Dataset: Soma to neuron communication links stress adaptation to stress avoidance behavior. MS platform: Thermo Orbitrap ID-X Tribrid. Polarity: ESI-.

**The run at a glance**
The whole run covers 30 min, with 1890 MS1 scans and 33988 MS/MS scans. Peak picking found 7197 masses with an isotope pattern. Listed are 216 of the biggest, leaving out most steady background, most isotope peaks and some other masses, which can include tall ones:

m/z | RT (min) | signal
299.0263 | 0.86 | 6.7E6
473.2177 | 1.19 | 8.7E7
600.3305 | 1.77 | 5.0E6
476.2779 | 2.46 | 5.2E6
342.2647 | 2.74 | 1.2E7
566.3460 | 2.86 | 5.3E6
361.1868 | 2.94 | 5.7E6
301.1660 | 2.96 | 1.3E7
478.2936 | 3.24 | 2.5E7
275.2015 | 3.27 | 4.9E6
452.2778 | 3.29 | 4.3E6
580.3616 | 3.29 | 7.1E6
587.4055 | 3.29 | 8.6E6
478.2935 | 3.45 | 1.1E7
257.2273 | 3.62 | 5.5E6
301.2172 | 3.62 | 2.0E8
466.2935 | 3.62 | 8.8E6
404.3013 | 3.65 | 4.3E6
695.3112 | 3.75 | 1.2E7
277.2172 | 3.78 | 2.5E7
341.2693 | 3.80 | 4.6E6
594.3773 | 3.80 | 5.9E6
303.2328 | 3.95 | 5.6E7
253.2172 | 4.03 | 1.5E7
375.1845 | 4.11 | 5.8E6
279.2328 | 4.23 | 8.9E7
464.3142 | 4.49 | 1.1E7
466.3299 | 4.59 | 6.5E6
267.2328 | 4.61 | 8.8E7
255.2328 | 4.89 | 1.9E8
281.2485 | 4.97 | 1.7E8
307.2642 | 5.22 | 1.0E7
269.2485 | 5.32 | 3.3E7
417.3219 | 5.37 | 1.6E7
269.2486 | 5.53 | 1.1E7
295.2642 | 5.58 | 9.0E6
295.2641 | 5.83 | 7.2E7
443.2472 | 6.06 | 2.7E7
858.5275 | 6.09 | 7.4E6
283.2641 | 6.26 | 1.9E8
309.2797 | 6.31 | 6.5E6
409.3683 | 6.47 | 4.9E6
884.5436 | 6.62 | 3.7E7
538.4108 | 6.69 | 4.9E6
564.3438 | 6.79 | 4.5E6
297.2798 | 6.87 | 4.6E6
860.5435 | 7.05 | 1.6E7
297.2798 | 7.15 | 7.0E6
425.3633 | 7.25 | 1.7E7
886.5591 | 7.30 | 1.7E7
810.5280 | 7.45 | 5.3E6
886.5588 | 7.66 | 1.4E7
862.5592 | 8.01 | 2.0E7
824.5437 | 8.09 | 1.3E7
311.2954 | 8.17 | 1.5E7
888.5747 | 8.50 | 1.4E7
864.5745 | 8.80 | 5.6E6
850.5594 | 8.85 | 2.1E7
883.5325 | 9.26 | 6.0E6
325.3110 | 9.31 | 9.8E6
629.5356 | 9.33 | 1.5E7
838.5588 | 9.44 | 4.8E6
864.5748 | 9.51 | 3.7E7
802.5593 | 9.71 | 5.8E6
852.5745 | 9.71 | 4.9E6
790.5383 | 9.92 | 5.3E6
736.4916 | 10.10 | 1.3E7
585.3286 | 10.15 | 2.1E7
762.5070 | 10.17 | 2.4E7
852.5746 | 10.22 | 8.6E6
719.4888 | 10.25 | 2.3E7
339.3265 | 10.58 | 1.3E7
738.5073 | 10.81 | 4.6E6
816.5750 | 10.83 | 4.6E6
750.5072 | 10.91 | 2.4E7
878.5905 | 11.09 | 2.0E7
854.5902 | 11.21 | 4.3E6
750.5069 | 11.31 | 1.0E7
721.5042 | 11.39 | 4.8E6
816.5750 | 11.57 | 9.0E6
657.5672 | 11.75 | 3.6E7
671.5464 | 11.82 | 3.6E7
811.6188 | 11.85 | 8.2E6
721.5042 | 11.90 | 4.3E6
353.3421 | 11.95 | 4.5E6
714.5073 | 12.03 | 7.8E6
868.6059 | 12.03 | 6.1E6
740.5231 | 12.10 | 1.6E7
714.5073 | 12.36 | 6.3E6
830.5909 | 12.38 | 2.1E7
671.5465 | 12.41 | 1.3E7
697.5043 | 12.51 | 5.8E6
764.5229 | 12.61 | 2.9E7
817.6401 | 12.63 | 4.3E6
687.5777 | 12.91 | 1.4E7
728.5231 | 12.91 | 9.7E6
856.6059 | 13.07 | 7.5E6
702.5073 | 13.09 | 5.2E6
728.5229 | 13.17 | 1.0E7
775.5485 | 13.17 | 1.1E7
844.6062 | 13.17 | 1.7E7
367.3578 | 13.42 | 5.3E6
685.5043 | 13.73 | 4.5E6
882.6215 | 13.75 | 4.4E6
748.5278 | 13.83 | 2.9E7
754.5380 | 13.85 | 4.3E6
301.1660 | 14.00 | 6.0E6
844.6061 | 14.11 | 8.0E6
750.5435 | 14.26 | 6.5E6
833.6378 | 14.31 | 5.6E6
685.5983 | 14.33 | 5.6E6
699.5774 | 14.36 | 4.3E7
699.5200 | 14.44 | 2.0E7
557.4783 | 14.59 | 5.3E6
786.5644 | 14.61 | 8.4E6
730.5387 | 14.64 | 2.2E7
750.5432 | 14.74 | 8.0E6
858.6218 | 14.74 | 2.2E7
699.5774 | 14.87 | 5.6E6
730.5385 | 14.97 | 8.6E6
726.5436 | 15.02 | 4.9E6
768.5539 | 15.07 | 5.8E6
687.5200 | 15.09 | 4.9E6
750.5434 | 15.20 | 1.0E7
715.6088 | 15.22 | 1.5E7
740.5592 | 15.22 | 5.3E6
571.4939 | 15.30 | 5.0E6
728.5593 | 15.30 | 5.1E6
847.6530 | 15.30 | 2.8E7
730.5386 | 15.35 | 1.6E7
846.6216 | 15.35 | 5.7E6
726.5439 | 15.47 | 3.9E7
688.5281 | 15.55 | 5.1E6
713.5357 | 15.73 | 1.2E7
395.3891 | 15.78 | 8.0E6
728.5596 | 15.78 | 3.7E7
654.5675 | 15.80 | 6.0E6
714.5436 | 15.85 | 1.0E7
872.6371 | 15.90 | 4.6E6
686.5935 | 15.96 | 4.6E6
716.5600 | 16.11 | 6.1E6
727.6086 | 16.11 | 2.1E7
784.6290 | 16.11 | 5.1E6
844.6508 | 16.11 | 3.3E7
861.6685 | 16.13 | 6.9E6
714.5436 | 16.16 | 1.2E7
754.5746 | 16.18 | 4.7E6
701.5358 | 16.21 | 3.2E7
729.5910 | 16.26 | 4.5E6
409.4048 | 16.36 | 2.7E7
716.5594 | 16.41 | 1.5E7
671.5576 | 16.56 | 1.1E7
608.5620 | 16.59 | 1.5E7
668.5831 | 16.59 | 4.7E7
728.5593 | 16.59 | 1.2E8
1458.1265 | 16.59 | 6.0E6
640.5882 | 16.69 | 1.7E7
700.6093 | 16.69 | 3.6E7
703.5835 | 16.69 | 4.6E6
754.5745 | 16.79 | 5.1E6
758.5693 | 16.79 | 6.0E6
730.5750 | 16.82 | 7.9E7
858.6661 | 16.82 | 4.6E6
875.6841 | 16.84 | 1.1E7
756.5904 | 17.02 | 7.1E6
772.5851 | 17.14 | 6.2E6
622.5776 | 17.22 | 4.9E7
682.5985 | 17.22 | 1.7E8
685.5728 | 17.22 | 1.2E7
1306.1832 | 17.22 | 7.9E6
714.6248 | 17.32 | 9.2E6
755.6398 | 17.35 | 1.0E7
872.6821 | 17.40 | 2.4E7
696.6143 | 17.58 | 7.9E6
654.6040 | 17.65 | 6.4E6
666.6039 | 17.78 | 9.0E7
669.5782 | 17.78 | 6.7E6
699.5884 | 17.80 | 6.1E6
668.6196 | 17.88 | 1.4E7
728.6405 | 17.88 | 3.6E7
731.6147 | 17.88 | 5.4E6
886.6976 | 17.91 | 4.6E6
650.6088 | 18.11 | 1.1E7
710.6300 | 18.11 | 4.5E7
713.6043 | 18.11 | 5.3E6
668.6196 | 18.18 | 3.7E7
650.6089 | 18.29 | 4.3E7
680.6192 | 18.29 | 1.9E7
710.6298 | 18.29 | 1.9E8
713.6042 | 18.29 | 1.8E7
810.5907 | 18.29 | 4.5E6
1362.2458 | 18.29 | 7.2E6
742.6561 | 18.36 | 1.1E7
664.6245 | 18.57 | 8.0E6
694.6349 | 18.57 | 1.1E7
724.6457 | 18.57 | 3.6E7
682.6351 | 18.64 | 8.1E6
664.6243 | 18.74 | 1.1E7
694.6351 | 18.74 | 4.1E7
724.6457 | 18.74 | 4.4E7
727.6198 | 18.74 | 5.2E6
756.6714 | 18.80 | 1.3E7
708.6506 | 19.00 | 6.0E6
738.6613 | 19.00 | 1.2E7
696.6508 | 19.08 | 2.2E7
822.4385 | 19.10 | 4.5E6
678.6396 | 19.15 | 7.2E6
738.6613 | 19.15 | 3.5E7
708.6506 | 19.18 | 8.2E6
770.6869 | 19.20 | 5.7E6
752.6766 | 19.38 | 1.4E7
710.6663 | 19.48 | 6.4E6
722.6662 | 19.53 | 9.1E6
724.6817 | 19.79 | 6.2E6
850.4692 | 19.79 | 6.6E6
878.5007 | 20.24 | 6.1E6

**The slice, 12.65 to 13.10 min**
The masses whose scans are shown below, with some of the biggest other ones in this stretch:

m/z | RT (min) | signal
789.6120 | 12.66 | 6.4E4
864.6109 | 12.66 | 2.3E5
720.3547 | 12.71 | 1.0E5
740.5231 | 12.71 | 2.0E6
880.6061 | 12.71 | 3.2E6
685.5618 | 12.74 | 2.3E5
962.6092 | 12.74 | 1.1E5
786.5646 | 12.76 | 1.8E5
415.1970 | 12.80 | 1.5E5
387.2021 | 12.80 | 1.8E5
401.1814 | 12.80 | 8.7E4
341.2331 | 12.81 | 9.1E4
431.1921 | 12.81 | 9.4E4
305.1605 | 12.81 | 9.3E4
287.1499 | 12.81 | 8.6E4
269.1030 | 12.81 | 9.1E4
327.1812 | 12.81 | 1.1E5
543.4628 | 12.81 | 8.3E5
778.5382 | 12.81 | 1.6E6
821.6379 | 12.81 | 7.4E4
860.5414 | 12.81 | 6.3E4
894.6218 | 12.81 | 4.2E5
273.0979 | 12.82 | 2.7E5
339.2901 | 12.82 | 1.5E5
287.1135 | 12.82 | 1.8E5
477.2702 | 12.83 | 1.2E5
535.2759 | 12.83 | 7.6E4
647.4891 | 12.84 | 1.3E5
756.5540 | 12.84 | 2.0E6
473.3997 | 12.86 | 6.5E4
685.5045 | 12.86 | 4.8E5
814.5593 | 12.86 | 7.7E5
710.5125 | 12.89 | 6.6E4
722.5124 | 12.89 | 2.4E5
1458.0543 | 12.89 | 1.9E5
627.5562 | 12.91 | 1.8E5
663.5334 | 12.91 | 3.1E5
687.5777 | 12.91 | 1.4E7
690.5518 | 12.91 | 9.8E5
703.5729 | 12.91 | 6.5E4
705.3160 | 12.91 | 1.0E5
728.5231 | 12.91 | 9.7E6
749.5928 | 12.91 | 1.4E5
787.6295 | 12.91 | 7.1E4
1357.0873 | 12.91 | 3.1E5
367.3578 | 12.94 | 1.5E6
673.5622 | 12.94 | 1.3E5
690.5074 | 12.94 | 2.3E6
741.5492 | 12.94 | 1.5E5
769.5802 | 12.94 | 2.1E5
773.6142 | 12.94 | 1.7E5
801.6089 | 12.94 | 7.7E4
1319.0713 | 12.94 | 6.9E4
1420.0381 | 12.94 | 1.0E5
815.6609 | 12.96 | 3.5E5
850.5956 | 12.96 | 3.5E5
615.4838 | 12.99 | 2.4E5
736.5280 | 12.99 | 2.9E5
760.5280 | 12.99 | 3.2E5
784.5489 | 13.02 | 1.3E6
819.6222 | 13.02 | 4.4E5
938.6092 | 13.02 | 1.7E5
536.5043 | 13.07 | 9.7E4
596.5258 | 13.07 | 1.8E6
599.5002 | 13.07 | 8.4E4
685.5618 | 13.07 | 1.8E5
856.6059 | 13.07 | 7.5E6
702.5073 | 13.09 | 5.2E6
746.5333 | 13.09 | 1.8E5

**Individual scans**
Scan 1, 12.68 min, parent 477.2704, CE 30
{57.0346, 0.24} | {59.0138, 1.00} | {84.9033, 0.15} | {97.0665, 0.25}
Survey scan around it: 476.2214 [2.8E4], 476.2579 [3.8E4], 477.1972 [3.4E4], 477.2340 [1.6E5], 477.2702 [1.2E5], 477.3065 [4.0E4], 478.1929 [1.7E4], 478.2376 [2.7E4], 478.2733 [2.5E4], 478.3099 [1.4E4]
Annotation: Tentative composition C23H41O10-. Another ion of the same compound would help confirm this. (p = 0.73) The spectrum may be mixed.
Peak formulas, by exact mass:
- 97.0665 C6H9O-
- 59.0138 C2H3O2-
- 57.0346 C3H5O-

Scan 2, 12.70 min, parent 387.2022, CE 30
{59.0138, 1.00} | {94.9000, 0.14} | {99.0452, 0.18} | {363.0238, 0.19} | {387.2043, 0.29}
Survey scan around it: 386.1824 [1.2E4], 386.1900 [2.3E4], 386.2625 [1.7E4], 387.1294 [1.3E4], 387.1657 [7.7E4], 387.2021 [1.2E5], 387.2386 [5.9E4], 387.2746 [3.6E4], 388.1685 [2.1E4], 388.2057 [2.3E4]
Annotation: Composition C19H31O8-; not identified further. (p = 0.90).
Peak formulas, by exact mass:
- 387.2043 C19H31O8- precursor
- 99.0452 C5H7O2-
- 59.0138 C2H3O2-

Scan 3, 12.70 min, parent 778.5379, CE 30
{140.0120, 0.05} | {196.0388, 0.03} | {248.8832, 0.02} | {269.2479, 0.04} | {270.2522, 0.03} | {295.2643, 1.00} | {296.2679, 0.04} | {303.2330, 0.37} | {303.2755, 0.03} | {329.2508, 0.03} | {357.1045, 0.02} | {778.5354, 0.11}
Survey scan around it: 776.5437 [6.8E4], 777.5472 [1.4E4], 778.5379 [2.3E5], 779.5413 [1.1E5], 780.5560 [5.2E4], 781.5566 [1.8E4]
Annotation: [M-H]- of PE 19:1_20:4, C44H78NO8P (rule-based lipid annotation). Double-bond positions are not determined.
Peak formulas, by exact mass:
- 778.5354 C44H77NO8P- precursor
- 303.2330 C20H31O2-
- 295.2643 C19H35O2-
- 140.0120 C2H7NO4P-

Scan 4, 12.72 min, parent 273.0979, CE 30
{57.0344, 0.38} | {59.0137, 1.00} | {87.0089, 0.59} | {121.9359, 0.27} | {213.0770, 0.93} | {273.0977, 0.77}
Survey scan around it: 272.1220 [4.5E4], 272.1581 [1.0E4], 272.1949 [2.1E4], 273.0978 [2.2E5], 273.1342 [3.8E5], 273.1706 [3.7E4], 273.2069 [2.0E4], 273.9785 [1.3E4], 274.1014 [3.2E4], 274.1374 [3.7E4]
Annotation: Composition C12H17O7-; not identified further. (p = 0.99).
Peak formulas, by exact mass:
- 273.0977 C12H17O7- precursor
- 213.0770 C10H13O5- loss of C2H4O2
- 87.0089 C3H3O3- loss of C9H14O4
- 59.0137 C2H3O2-
- 57.0344 C3H5O-

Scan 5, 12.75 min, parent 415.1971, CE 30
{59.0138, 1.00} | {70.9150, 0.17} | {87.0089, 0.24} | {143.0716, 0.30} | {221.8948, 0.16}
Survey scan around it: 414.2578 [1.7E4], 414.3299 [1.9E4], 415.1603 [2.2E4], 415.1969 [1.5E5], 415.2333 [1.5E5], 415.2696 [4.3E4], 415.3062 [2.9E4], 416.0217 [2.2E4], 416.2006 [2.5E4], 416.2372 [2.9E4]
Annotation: Tentative composition C20H31O9-. (p = 0.71) The spectrum may be mixed.
Peak formulas, by exact mass:
- 143.0716 C7H11O3-
- 87.0089 C3H3O3-
- 59.0138 C2H3O2-

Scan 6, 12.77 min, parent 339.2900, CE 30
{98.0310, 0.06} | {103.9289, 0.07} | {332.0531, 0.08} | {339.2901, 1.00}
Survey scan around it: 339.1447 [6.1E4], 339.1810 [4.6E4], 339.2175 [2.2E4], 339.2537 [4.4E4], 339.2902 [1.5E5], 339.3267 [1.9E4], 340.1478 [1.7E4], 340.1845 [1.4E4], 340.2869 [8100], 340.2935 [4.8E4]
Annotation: Tentative composition C21H39O3-. The spectrum may be mixed.

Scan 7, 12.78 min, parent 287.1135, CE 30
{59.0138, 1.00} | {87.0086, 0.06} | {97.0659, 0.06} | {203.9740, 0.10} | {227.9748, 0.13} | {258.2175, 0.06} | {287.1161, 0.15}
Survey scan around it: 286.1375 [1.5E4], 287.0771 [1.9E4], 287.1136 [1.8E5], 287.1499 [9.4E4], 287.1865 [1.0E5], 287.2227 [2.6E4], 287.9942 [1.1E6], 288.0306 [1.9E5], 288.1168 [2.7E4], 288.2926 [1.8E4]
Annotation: Tentative composition C13H19O7-. (p = 0.56) The spectrum may be mixed.
Peak formulas, by exact mass:
- 287.1161 C13H19O7- precursor
- 97.0659 C6H9O- loss of C7H10O6
- 87.0086 C3H3O3-
- 59.0138 C2H3O2-

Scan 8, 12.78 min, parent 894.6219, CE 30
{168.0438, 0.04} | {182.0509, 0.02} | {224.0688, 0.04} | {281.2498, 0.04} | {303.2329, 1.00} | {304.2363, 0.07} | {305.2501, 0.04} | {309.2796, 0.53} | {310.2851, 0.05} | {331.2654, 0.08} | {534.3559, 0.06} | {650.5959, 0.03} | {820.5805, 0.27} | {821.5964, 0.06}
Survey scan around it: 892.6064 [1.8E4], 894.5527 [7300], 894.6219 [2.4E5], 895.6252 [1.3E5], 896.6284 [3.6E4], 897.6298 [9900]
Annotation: Likely formula C48H86NO8P ([M+CH3COO]-, ion C50H89NO10P-). (p = 0.96). Class: Glycerophospholipids.
Peak formulas, by exact mass:
- 534.3559 C27H53NO7P-
- 309.2796 C20H37O2-
- 303.2329 C20H31O2-
- 224.0688 C7H15NO5P-
- 168.0438 C4H11NO4P-

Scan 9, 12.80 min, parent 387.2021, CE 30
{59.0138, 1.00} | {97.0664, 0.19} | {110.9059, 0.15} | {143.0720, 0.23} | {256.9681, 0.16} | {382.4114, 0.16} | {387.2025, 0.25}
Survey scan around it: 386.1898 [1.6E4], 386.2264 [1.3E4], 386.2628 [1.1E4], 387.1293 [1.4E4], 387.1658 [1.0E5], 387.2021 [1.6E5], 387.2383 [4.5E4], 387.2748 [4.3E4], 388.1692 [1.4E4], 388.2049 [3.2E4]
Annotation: Composition C19H31O8-; not identified further. This scan alone may not settle the call. (p = 0.97) The spectrum may be mixed.
Peak formulas, by exact mass:
- 387.2025 C19H31O8- precursor
- 143.0720 C7H11O3-
- 97.0664 C6H9O-
- 59.0138 C2H3O2-

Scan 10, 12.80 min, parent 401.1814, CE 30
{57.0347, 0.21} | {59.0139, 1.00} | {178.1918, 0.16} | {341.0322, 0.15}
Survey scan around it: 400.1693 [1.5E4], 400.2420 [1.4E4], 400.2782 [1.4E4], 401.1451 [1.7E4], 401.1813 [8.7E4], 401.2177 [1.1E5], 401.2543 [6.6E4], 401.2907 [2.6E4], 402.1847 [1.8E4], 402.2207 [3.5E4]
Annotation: Composition C19H29O9-; not identified further. (p = 0.90).
Peak formulas, by exact mass:
- 59.0139 C2H3O2-
- 57.0347 C3H5O-

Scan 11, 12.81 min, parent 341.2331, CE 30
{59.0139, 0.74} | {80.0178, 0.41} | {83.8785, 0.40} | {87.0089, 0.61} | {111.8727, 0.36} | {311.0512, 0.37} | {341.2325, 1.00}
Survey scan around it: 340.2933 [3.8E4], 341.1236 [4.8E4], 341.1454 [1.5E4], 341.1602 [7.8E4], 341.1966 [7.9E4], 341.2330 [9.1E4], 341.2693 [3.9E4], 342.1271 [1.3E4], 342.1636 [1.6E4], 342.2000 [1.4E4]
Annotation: Composition C19H33O5-; not identified further. This scan alone may not settle the call. The spectrum may be mixed.

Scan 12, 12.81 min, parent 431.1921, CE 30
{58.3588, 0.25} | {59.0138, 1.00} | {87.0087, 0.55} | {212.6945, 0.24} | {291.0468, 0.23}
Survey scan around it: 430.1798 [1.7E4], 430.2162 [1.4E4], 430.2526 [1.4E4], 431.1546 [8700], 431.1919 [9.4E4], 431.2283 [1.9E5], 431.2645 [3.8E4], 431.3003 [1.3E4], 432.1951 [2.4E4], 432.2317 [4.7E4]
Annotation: Tentative composition C20H31O10-. (p = 0.68) The spectrum may be mixed.
Peak formulas, by exact mass:
- 87.0087 C3H3O3-
- 59.0138 C2H3O2-

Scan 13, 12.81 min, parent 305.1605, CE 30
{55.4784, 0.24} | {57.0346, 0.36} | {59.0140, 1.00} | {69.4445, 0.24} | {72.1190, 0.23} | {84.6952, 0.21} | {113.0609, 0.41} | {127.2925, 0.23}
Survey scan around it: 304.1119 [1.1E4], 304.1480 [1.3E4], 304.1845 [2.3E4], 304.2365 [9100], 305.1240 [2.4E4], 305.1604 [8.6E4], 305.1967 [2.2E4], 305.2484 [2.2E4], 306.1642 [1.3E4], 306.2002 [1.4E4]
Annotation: Tentative composition C14H25O7-. (p = 0.57).
Peak formulas, by exact mass:
- 113.0609 C6H9O2- loss of C8H16O5
- 59.0140 C2H3O2-
- 57.0346 C3H5O-

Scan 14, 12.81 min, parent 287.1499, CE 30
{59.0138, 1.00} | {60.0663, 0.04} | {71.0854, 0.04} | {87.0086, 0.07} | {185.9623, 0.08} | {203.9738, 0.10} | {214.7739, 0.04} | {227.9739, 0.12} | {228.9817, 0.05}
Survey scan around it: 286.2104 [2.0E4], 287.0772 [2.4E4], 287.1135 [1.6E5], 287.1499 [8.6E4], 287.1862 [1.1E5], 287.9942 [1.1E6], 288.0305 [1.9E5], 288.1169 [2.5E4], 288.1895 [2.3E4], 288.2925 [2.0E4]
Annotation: Tentative composition C14H23O6-. (p = 0.57) The spectrum may be mixed.
Peak formulas, by exact mass:
- 87.0086 C3H3O3-
- 59.0138 C2H3O2-

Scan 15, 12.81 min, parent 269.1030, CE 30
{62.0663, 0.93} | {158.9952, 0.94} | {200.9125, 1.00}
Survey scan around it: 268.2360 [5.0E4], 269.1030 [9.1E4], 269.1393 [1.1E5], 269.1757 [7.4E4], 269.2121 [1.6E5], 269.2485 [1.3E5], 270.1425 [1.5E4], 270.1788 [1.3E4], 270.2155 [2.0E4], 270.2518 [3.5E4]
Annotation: Tentative composition C13H17O6-. This scan alone may not settle the call. The spectrum may be mixed.

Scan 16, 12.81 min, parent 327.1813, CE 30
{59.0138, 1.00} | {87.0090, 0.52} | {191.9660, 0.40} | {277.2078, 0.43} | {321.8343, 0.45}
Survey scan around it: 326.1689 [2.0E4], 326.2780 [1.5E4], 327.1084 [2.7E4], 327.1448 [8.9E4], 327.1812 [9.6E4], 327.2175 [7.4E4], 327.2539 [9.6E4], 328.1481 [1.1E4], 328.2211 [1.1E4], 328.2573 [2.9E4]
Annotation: Composition C17H27O6-; not identified further. This scan alone may not settle the call. (p = 0.92) The spectrum may be mixed.
Peak formulas, by exact mass:
- 87.0090 C3H3O3-
- 59.0138 C2H3O2-

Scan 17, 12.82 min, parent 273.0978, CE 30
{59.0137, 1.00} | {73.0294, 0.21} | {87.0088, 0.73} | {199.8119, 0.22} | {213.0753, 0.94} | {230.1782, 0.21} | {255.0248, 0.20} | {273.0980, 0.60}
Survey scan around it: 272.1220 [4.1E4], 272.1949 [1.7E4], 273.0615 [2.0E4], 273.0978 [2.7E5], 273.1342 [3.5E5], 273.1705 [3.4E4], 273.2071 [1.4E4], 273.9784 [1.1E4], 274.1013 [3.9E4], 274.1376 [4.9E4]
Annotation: Composition C12H17O7-; not identified further. This scan alone may not settle the call. (p = 0.97) The spectrum may be mixed.
Peak formulas, by exact mass:
- 273.0980 C12H17O7- precursor
- 87.0088 C3H3O3- loss of C9H14O4
- 73.0294 C3H5O2-
- 59.0137 C2H3O2-

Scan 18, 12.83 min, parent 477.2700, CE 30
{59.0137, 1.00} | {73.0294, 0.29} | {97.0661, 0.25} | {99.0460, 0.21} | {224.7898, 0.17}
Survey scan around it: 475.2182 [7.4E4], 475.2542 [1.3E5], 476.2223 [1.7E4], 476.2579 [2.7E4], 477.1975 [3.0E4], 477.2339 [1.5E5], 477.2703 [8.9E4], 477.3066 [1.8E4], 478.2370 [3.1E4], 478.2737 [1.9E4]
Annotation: Tentative composition C23H41O10-. Another ion of the same compound would help confirm this. (p = 0.74) The spectrum may be mixed.
Peak formulas, by exact mass:
- 99.0460 C5H7O2-
- 97.0661 C6H9O-
- 73.0294 C3H5O2-
- 59.0137 C2H3O2-

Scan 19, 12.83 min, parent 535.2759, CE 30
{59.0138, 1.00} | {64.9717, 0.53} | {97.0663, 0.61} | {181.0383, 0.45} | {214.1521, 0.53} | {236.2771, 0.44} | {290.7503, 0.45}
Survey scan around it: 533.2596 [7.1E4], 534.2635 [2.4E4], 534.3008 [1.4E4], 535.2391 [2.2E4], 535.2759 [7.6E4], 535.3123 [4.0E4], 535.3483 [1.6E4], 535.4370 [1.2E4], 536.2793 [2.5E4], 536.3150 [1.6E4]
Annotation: Tentative composition C25H43O12-. Another ion of the same compound would help confirm this. Much of the strong signal is not assigned to this ion. The spectrum may be mixed.

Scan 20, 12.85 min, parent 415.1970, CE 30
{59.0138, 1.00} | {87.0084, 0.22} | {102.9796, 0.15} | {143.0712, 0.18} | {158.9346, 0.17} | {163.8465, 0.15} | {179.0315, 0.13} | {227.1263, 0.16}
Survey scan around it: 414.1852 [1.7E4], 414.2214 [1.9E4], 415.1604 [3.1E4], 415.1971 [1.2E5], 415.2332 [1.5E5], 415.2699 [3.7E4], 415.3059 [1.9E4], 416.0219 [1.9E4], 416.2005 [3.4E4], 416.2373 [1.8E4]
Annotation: Composition C20H31O9-; not identified further. This scan alone may not settle the call. (p = 0.96) The spectrum may be mixed.
Peak formulas, by exact mass:
- 143.0712 C7H11O3-
- 87.0084 C3H3O3-
- 59.0138 C2H3O2-

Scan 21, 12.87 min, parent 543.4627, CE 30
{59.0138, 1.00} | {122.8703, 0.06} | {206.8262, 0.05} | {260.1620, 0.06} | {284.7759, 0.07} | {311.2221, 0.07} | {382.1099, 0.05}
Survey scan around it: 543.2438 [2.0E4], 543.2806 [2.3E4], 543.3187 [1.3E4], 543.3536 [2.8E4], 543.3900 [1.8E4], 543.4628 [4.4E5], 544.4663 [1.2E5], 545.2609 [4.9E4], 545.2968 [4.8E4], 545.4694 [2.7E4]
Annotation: Tentative composition C32H63O6-. This scan alone may not settle the call. (p = 0.89).
Peak formulas, by exact mass:
- 59.0138 C2H3O2-

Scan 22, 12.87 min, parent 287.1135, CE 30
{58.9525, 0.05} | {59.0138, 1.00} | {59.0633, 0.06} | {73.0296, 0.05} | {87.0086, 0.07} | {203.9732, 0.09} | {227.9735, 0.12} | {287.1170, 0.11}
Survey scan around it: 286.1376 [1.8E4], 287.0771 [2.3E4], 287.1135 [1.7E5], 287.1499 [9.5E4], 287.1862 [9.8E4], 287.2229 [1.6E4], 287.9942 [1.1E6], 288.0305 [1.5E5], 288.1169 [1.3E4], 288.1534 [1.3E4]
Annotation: Tentative composition C13H19O7-. (p = 0.56) The spectrum may be mixed.
Peak formulas, by exact mass:
- 87.0086 C3H3O3-
- 73.0296 C3H5O2-
- 59.0138 C2H3O2-

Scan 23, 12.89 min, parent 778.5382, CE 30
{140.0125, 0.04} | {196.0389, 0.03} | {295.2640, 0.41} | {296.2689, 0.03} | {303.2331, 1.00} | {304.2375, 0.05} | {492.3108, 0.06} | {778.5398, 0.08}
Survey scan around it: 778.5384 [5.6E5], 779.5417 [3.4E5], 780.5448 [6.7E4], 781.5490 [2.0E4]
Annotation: The fragments point to phosphatidylethanolamine: PE 19:1_20:4, C44H78NO8P, [M-H]-. Double-bond positions are not determined.
Peak formulas, by exact mass:
- 778.5398 C44H77NO8P- precursor
- 492.3108 C24H47NO7P-
- 303.2331 C20H31O2-
- 295.2640 C19H35O2-

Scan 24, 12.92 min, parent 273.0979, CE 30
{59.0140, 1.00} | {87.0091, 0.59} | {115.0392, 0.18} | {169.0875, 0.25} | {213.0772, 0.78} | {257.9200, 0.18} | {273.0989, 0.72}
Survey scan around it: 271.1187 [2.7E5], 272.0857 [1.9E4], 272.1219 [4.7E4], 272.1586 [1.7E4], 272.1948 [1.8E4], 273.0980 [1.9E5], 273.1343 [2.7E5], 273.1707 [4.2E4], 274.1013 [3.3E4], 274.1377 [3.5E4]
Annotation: Composition C12H17O7-; not identified further. (p = 0.99).
Peak formulas, by exact mass:
- 273.0989 C12H17O7- precursor
- 213.0772 C10H13O5- loss of C2H4O2
- 169.0875 C9H13O3- loss of C3H4O4
- 115.0392 C5H7O3- loss of C7H10O4
- 87.0091 C3H3O3- loss of C9H14O4
- 59.0140 C2H3O2-

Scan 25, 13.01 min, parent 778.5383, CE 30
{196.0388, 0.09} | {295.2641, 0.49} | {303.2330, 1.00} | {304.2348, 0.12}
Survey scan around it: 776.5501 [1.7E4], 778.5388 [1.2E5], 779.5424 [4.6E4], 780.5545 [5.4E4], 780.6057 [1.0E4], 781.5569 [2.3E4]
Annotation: Likely formula C44H78NO8P ([M-H]-, ion C44H77NO8P-). (p = 1.00). Class: Glycerophospholipids.
Peak formulas, by exact mass:
- 303.2330 C20H31O2-
- 295.2641 C19H35O2-
- 196.0388 C5H11NO5P-

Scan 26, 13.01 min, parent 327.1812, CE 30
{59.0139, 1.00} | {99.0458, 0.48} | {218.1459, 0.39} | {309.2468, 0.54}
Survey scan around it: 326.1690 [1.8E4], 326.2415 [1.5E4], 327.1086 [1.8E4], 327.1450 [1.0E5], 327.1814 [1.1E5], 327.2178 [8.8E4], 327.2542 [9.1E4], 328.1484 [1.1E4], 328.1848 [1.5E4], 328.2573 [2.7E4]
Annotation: Tentative composition C17H27O6-. (p = 0.71) The spectrum may be mixed.
Peak formulas, by exact mass:
- 99.0458 C5H7O2-
- 59.0139 C2H3O2-

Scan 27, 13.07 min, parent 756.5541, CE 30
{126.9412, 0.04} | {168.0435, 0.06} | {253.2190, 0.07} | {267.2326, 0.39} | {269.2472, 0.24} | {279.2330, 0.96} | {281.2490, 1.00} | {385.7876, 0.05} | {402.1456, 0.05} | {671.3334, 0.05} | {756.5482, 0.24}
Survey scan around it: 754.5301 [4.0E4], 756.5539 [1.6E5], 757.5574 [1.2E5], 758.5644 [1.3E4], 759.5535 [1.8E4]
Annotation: Likely formula C42H80NO8P ([M-H]-, ion C42H79NO8P-). (p = 0.98). Class: Glycerophospholipids.
Peak formulas, by exact mass:
- 756.5482 C42H79NO8P- precursor
- 281.2490 C18H33O2-
- 279.2330 C18H31O2-
- 267.2326 C17H31O2-
- 168.0435 C4H11NO4P-

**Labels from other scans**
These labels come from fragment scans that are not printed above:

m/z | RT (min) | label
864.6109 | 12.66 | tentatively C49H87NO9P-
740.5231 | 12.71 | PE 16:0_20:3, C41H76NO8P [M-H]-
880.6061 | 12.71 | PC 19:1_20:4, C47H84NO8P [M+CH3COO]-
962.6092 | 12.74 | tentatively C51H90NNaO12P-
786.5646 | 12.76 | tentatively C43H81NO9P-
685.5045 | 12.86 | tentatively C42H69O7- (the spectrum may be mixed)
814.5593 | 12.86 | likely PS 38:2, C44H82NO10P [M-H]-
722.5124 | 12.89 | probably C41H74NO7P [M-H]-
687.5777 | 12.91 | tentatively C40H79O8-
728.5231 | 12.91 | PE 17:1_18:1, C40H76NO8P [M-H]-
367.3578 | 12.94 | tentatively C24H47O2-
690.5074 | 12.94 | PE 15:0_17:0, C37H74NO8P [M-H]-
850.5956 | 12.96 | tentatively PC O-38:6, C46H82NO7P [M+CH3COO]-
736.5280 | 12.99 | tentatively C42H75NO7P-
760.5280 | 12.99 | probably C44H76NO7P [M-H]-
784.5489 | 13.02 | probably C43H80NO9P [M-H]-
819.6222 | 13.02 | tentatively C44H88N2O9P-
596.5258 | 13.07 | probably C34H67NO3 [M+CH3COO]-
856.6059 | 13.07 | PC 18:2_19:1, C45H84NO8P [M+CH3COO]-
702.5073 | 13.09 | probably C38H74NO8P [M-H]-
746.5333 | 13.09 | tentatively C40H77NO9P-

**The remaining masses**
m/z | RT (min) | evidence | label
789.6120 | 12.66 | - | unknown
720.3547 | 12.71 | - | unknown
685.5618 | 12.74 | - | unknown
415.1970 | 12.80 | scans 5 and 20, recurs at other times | tentatively C20H31O9- (the spectrum may be mixed) (perhaps background, or a peak's tail)
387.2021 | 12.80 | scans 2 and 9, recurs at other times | C19H31O8- (perhaps background, or a peak's tail)
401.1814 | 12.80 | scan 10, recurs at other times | C19H29O9- (perhaps background, or a peak's tail)
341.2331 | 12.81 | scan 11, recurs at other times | probably C19H33O5- (the spectrum may be mixed) (perhaps background, or a peak's tail)
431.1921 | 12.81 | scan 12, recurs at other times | tentatively C20H31O10- (the spectrum may be mixed) (perhaps background, or a peak's tail)
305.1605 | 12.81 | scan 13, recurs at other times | tentatively C14H25O7- (perhaps background, or a peak's tail)
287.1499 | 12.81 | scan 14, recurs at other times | tentatively C14H23O6- (the spectrum may be mixed) (perhaps background, or a peak's tail)
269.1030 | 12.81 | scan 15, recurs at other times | tentatively C13H17O6- (the spectrum may be mixed) (perhaps background, or a peak's tail)
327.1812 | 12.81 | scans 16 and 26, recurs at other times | probably C17H27O6- (the spectrum may be mixed) (perhaps background, or a peak's tail)
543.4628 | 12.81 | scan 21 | tentatively C32H63O6-
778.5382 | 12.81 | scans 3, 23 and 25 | PE 19:1_20:4, C44H78NO8P [M-H]-
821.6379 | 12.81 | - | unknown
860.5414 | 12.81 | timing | probably [M-H+CH3COONa]- of the molecule that gives 778.5382 (PE 19:1_20:4)
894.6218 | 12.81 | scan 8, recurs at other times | probably C48H86NO8P [M+CH3COO]- (perhaps background, or a peak's tail)
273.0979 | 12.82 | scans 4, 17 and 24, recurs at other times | C12H17O7- (perhaps background, or a peak's tail)
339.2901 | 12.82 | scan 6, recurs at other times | tentatively C21H39O3- (the spectrum may be mixed) (perhaps background, or a peak's tail)
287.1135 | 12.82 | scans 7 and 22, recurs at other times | tentatively C13H19O7- (the spectrum may be mixed) (perhaps background, or a peak's tail)
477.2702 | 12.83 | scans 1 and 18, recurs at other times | tentatively C23H41O10- (the spectrum may be mixed) (perhaps background, or a peak's tail)
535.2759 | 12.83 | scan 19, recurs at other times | tentatively C25H43O12- (the spectrum may be mixed) (perhaps background, or a peak's tail)
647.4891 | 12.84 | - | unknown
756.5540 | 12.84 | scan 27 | probably C42H80NO8P [M-H]-
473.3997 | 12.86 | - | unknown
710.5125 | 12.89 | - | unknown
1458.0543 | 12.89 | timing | probably [2M-H]- of the molecule that gives 728.5231 (PE 17:1_18:1)
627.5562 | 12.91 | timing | probably [M-H]- of the molecule that gives 687.5777 (tentatively C38H76O6)
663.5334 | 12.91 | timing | probably [M+Cl]- of the molecule that gives 687.5777 (tentatively C38H76O6)
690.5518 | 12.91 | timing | probably [M+NO3]- of the molecule that gives 687.5777 (tentatively C38H76O6)
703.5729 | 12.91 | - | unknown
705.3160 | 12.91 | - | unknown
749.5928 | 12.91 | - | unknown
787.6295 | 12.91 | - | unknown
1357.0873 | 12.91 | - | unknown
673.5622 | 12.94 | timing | probably [M+HCOO]- of the molecule that gives 687.5777 (tentatively C38H76O6)
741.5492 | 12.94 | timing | probably [M+CF3COO]- of the molecule that gives 687.5777 (tentatively C38H76O6)
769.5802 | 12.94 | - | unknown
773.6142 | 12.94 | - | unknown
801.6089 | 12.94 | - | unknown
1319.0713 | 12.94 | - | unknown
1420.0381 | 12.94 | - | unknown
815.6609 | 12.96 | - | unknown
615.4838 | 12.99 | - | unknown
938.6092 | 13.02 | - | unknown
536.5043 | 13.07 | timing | probably [M-H]- of the molecule that gives 596.5258 (C34H67NO3)
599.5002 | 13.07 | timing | probably [M+NO3]- of the molecule that gives 596.5258 (C34H67NO3)
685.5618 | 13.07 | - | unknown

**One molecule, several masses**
- At 12.81 min, 2 masses probably come from one molecule, PE 19:1_20:4 (C44H78NO8P): 778.5382 [M-H]- and 860.5414 [M-H+CH3COONa]-.
- At 12.91 min, 2 masses probably come from one molecule, PE 17:1_18:1 (C40H76NO8P): 728.5231 [M-H]- and 1458.0543 [2M-H]-.
- At 12.91 min, 6 masses probably come from one molecule, C38H76O6: 687.5777 [M+CH3COO]-, 627.5562 [M-H]-, 673.5622 [M+HCOO]-, 663.5334 [M+Cl]-, 690.5518 [M+NO3]- and 741.5492 [M+CF3COO]-.
- At 13.07 min, 3 masses probably come from one molecule, C34H67NO3: 596.5258 [M+CH3COO]-, 536.5043 [M-H]- and 599.5002 [M+NO3]-.